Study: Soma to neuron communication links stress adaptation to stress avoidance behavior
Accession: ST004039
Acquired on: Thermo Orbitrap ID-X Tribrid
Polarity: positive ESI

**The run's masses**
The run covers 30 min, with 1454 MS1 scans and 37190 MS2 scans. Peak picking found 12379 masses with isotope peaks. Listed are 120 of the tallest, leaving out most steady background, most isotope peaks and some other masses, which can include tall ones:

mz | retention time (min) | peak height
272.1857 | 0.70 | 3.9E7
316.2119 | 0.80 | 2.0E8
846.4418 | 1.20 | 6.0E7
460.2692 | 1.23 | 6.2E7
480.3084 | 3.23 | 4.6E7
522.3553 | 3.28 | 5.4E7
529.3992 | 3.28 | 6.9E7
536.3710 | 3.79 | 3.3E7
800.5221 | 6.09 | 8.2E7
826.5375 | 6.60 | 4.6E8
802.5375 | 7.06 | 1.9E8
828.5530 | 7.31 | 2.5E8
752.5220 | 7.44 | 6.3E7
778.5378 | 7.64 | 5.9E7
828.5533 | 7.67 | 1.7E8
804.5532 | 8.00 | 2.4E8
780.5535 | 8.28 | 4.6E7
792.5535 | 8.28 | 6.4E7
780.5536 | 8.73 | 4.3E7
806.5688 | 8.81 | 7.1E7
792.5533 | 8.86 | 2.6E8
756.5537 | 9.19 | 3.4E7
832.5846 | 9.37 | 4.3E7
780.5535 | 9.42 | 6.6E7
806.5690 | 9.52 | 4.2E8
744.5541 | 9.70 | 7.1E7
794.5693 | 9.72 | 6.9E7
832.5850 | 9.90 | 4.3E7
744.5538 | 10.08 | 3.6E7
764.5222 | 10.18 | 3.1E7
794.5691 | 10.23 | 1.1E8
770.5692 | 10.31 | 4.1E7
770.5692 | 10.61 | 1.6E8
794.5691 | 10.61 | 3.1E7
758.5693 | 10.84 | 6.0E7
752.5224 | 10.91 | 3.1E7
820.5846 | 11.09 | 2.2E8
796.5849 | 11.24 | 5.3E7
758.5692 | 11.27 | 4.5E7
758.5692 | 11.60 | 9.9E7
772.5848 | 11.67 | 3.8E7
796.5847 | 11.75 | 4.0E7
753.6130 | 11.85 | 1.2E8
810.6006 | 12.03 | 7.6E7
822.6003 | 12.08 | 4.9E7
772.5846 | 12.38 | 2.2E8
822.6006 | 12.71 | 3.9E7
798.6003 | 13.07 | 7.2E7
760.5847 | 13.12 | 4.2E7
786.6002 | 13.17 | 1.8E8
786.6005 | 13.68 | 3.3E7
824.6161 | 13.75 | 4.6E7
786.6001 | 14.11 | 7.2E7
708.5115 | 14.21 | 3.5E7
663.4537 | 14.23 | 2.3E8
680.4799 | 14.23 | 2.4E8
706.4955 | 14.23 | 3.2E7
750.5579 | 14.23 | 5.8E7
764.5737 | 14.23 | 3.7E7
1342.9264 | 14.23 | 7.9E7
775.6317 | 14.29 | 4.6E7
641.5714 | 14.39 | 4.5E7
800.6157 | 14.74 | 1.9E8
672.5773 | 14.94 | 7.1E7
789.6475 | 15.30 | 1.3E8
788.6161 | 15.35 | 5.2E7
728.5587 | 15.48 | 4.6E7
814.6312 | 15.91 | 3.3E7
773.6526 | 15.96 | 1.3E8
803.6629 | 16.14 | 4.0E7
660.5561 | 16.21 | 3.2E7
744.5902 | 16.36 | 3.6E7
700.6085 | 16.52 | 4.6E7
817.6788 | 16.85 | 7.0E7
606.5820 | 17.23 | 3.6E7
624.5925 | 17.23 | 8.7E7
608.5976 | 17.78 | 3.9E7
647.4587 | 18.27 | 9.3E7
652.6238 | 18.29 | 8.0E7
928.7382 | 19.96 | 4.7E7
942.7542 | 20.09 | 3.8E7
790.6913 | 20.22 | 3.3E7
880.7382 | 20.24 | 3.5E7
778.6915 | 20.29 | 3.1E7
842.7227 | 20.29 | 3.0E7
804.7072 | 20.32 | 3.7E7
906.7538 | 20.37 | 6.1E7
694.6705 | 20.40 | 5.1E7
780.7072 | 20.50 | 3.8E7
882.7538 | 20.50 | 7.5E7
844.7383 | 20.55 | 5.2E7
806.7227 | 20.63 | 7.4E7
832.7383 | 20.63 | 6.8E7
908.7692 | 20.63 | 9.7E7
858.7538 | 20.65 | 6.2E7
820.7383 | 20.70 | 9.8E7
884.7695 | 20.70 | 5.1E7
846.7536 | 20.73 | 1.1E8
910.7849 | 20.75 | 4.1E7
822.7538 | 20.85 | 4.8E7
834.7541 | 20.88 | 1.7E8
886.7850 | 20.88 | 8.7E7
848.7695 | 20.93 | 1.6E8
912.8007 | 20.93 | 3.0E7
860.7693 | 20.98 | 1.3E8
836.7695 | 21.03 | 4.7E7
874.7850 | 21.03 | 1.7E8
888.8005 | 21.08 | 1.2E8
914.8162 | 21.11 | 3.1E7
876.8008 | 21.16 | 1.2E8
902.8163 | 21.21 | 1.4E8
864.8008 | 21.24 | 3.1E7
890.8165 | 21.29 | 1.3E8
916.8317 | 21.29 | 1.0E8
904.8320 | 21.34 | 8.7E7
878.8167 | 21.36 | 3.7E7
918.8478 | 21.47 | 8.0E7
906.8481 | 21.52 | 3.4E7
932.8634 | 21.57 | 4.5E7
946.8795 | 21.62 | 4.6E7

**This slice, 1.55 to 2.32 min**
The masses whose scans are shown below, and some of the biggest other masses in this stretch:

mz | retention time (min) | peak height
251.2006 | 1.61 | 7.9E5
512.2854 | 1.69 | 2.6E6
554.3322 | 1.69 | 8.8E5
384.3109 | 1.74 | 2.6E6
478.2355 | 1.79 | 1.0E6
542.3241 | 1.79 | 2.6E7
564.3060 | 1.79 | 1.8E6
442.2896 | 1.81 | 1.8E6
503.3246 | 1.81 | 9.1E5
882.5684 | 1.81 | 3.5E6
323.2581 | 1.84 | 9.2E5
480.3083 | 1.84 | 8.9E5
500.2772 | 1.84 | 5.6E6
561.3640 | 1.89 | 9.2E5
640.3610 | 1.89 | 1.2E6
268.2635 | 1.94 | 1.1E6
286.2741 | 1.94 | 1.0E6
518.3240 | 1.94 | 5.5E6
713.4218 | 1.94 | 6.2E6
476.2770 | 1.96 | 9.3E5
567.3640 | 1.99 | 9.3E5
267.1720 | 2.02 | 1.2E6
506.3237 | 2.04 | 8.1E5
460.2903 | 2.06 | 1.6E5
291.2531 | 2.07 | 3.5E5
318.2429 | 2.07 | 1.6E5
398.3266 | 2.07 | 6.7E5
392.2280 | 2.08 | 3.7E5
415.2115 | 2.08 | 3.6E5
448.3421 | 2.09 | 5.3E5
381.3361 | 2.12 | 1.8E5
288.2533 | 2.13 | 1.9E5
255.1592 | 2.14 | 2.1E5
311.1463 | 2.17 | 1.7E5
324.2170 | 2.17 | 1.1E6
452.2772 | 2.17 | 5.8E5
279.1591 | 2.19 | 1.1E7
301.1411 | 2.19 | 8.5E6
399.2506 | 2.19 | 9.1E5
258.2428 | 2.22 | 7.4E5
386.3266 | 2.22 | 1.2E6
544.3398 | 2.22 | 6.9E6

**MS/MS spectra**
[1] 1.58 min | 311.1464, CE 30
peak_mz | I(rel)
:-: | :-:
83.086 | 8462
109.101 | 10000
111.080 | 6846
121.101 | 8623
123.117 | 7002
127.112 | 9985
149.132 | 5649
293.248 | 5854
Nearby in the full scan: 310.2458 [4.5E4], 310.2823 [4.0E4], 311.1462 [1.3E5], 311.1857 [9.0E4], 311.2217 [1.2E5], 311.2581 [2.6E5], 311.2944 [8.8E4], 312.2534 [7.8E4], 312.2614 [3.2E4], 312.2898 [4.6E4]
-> Best ion formula, uncertain: C14H24NaO6+. Another ion of the same compound would help confirm this. The spectrum may be mixed.
Assigned peaks:
- 83.086 C6H11+
- 109.101 C8H13+
- 111.080 C7H11O+
- 121.101 C9H13+
- 123.117 C9H15+
- 127.112 C8H15O+
- 149.132 C11H17+

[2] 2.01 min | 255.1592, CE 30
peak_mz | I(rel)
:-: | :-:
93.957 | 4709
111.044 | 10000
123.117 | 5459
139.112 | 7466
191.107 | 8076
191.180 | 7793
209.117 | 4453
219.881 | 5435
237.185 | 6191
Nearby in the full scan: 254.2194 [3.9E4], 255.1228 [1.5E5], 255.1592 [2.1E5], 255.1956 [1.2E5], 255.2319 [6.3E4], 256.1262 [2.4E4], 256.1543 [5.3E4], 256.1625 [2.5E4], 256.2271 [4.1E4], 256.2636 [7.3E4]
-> Best ion formula, uncertain: C14H23O4+. A better scan would help confirm this. The spectrum may be mixed.
Assigned peaks:
- 111.044 C6H7O2+
- 123.117 C9H15+
- 139.112 C9H15O+
- 191.107 C12H15O2+
- 209.117 C12H17O3+

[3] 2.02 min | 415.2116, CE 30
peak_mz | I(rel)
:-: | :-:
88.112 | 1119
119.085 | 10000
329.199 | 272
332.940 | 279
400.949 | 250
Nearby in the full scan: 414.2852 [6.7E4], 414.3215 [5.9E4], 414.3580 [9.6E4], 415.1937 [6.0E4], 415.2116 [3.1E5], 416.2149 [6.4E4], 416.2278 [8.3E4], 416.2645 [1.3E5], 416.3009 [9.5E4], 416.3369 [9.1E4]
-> Best ion formula, uncertain: C24H31O6+. A better scan would help confirm this.
Assigned peaks:
- 119.085 C9H11+
Chance of each structure:
- Schizandrin, COc1cc2c(c(OC)c1OC)-c1c(cc(OC)c(OC)c1OC)CC(C)(O)C(C)C2 as [M+H-H2O]+ (0.21)
- Dimethyldibenzylidene sorbitol, Cc1ccc(C2OC3COC(c4ccc(C)c(C)c4)OC3C(C(O)CO)O2)cc1C as [M+H]+ (0.04)
- CCc1ccc(C2OC3COC(c4ccc(CC)cc4)OC3C(C(O)CO)O2)cc1 as [M+H]+ (0.03)
- other (0.72)

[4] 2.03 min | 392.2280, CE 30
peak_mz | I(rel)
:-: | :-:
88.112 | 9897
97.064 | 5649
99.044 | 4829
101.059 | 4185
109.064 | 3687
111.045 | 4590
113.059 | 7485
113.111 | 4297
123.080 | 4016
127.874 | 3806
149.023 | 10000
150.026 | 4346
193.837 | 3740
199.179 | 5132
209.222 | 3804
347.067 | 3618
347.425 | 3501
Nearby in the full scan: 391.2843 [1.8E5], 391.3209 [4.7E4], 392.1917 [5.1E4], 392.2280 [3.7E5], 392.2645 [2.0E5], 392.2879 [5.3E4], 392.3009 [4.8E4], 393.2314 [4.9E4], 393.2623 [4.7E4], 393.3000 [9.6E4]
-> Best ion formula, uncertain: C18H34NO8+. A better scan would help confirm this. The spectrum may be mixed.
Assigned peaks:
- 88.112 C5H14N+
- 97.064 C6H9O+
- 99.044 C5H7O2+
- 101.059 C5H9O2+
- 109.064 C7H9O+
- 111.045 C6H7O2+
- 113.059 C6H9O2+
- 123.080 C8H11O+
- 149.023 C8H5O3+

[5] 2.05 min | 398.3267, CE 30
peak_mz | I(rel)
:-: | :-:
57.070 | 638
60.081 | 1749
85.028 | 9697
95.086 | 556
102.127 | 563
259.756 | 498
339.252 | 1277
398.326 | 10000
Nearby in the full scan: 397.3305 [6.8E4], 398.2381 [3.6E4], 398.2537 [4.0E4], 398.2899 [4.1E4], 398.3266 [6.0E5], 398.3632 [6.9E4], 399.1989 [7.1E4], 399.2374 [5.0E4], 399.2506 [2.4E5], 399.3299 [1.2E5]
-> Fragments are those of a acylcarnitine. Mass fits CAR 16:1, C23H43NO4, as [M+H]+.
Assigned peaks:
- 57.070 C4H9+
- 60.081 C3H10N+
- 85.028 C4H5O2+
- 95.086 C7H11+
- 102.127 C6H16N+
- 339.252 C20H35O4+
- 398.326 C23H44NO4+ (precursor)

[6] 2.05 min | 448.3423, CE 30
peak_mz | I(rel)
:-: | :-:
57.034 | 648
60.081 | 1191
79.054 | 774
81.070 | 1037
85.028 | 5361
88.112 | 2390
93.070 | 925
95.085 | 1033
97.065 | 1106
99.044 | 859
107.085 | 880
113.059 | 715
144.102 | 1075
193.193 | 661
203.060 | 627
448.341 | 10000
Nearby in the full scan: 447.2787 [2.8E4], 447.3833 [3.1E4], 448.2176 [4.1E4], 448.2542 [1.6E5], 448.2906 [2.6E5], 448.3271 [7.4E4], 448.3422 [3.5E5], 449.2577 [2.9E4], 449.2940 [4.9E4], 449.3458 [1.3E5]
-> Composition C27H46NO4+; not identified further.
Assigned peaks:
- 57.034 C3H5O+
- 60.081 C3H10N+
- 79.054 C6H7+
- 81.070 C6H9+
- 85.028 C4H5O2+
- 88.112 C5H14N+
- 93.070 C7H9+
- 95.085 C7H11+
- 97.065 C6H9O+
- 99.044 C5H7O2+
- 107.085 C8H11+
- 113.059 C6H9O2+
- 144.102 C7H14NO2+
- 448.341 C27H46NO4+ (precursor)

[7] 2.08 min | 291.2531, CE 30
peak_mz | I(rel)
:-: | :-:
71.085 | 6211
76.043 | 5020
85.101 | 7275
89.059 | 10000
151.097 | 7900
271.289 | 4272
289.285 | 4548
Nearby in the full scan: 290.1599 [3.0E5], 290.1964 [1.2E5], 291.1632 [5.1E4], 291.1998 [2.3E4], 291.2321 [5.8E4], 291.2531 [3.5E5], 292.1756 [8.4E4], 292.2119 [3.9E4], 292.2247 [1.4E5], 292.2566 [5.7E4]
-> Ion C16H35O4+, likely [M+H]+ of C16H34O4; structure open.
Assigned peaks:
- 71.085 C5H11+
- 85.101 C6H13+
- 151.097 C6H15O4+
Chance of each structure for C16H34O4 [M+H]+:
- 2-[2-(2-decoxyethoxy)ethoxy]ethanol, CCCCCCCCCCOCCOCCOCCO (0.43)
- 2-[2-[2-(3-methylnonoxy)ethoxy]ethoxy]ethanol, CCCCCCC(C)CCOCCOCCOCCO (0.04)
- other (0.53)

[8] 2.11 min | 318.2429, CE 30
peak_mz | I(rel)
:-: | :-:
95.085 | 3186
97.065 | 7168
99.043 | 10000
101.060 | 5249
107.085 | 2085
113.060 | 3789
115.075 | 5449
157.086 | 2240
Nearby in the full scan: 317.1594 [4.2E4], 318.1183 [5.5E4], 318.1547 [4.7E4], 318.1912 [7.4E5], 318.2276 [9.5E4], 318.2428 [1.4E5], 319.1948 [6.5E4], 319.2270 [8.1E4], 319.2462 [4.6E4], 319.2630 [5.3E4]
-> Composition C20H32NO2+; not identified further.
Assigned peaks:
- 95.085 C7H11+
- 97.065 C6H9O+
- 99.043 C5H7O2+
- 101.060 C5H9O2+
- 107.085 C8H11+
- 113.060 C6H9O2+
- 115.075 C6H11O2+

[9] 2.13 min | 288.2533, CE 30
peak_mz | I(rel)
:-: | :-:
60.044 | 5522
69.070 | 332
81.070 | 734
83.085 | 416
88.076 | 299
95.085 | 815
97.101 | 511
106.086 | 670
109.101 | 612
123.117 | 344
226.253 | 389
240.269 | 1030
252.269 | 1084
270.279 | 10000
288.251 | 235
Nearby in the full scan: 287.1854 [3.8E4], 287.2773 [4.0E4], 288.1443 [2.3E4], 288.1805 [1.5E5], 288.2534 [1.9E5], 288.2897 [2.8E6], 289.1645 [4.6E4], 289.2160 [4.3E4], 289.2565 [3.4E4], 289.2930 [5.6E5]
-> Composition C16H34NO3+; not identified further. Much of the strong signal is not assigned to this ion. The spectrum may be mixed.

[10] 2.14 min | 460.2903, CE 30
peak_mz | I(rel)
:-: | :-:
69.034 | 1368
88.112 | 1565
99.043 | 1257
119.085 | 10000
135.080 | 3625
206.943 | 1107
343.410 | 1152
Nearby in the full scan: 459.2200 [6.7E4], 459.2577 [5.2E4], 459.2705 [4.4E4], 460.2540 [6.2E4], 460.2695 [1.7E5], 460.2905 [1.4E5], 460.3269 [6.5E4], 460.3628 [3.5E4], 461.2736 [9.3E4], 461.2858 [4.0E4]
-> Candidate ion formulas, none certain: C23H42NO8+, score 0.84. Assuming C23H42NO8+: fragment formulas: 135.080 C9H11O+, 119.085 C9H11+, 99.043 C5H7O2+, 69.034 C4H5O+. The spectrum may be mixed.

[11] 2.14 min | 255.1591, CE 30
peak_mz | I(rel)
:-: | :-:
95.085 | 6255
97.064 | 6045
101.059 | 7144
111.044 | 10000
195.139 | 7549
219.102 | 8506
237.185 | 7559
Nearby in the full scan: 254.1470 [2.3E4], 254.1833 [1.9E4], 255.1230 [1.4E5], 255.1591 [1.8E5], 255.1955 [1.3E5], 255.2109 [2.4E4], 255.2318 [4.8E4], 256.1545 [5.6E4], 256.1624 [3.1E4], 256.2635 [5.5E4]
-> Best ion formula, uncertain: C14H23O4+. A better scan would help confirm this. The spectrum may be mixed.
Assigned peaks:
- 95.085 C7H11+
- 97.064 C6H9O+
- 101.059 C5H9O2+
- 111.044 C6H7O2+

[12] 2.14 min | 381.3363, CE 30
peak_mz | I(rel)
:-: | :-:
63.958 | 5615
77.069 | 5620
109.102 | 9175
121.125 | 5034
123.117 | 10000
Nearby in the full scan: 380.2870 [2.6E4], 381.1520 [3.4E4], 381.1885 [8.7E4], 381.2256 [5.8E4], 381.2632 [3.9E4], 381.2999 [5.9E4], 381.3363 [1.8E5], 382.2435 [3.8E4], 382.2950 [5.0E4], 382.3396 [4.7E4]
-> Composition C24H45O3+; not identified further.
Assigned peaks:
- 109.102 C8H13+
- 123.117 C9H15+

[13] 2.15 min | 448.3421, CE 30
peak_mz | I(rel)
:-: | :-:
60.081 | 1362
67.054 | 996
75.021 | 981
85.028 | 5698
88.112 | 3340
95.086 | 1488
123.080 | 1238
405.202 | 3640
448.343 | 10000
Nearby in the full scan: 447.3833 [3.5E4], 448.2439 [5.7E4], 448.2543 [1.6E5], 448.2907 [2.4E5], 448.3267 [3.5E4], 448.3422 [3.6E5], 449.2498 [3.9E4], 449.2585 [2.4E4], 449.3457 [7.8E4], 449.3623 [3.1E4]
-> Best ion formula, uncertain: C27H46NO4+. The spectrum may be mixed.
Assigned peaks:
- 60.081 C3H10N+
- 67.054 C5H7+
- 85.028 C4H5O2+
- 88.112 C5H14N+
- 95.086 C7H11+
- 123.080 C8H11O+
- 448.343 C27H46NO4+ (precursor)

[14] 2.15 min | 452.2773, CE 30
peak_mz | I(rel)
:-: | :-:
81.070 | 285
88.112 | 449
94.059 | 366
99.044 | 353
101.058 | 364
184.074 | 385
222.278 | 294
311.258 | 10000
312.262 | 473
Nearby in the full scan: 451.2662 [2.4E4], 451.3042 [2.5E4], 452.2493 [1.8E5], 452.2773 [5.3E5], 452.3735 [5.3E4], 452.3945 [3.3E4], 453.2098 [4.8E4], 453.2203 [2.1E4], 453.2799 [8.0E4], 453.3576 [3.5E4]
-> LPE 16:1, C21H42NO7P, [M+H]+; lysophosphatidylethanolamine by its class-specific fragments.
Assigned peaks:
- 88.112 C5H14N+
- 311.258 C19H35O3+

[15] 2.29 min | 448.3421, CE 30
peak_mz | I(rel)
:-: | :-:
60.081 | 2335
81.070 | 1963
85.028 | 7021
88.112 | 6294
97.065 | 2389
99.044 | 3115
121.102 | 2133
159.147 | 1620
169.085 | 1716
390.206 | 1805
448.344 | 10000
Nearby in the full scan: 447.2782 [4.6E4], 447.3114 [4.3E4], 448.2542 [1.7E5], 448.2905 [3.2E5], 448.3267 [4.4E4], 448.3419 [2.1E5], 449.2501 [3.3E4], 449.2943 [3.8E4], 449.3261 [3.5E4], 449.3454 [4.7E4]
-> Composition C27H46NO4+; not identified further.
Assigned peaks:
- 60.081 C3H10N+
- 81.070 C6H9+
- 85.028 C4H5O2+
- 88.112 C5H14N+
- 97.065 C6H9O+
- 99.044 C5H7O2+
- 121.102 C9H13+
- 169.085 C9H13O3+
- 448.344 C27H46NO4+ (precursor)

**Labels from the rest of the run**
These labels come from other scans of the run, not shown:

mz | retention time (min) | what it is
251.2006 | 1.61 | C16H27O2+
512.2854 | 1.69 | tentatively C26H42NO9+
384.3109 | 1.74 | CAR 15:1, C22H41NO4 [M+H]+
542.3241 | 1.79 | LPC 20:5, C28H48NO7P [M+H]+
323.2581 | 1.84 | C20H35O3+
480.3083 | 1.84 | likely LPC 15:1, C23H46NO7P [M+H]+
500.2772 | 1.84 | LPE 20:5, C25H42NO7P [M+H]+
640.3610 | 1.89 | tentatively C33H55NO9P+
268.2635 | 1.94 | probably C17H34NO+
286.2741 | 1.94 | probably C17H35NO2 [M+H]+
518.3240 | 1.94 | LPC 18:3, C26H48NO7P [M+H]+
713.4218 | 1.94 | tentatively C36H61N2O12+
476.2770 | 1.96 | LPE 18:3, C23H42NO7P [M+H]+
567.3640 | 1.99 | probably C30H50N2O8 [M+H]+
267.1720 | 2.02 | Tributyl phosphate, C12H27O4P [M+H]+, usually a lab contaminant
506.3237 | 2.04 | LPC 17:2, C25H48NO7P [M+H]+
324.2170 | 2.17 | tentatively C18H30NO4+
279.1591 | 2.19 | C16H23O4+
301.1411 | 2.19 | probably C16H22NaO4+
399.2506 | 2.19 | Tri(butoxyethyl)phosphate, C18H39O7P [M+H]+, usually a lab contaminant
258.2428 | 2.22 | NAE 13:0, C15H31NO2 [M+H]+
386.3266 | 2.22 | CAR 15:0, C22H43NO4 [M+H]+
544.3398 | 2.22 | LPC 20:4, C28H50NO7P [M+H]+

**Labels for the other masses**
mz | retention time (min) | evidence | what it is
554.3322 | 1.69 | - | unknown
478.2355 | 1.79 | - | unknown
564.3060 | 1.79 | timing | probably [M+Na]+ of the molecule that gives 542.3241 (LPC 20:5)
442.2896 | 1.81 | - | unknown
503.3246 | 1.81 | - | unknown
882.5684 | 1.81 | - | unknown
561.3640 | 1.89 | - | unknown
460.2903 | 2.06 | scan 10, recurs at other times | unknown (perhaps background, or a peak's tail)
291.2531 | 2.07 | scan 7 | probably C16H34O4 [M+H]+
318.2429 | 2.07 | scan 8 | C20H32NO2+
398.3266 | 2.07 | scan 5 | CAR 16:1, C23H43NO4 [M+H]+
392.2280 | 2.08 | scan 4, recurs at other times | tentatively C18H34NO8+ (the spectrum may be mixed) (perhaps background, or a peak's tail)
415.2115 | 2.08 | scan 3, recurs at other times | tentatively C24H31O6+ (perhaps background, or a peak's tail)
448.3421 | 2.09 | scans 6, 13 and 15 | C27H46NO4+
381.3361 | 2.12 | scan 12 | C24H45O3+
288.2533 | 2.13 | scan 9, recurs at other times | probably C16H34NO3+ (the spectrum may be mixed) (perhaps background, or a peak's tail)
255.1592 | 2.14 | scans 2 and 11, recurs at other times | tentatively C14H23O4+ (the spectrum may be mixed) (perhaps background, or a peak's tail)
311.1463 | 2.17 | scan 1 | tentatively C14H24NaO6+ (the spectrum may be mixed)
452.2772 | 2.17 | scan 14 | LPE 16:1, C21H42NO7P [M+H]+

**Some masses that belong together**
- At 1.79 min, 2 masses probably come from one molecule, LPC 20:5 (C28H48NO7P): 542.3241 [M+H]+ and 564.3060 [M+Na]+.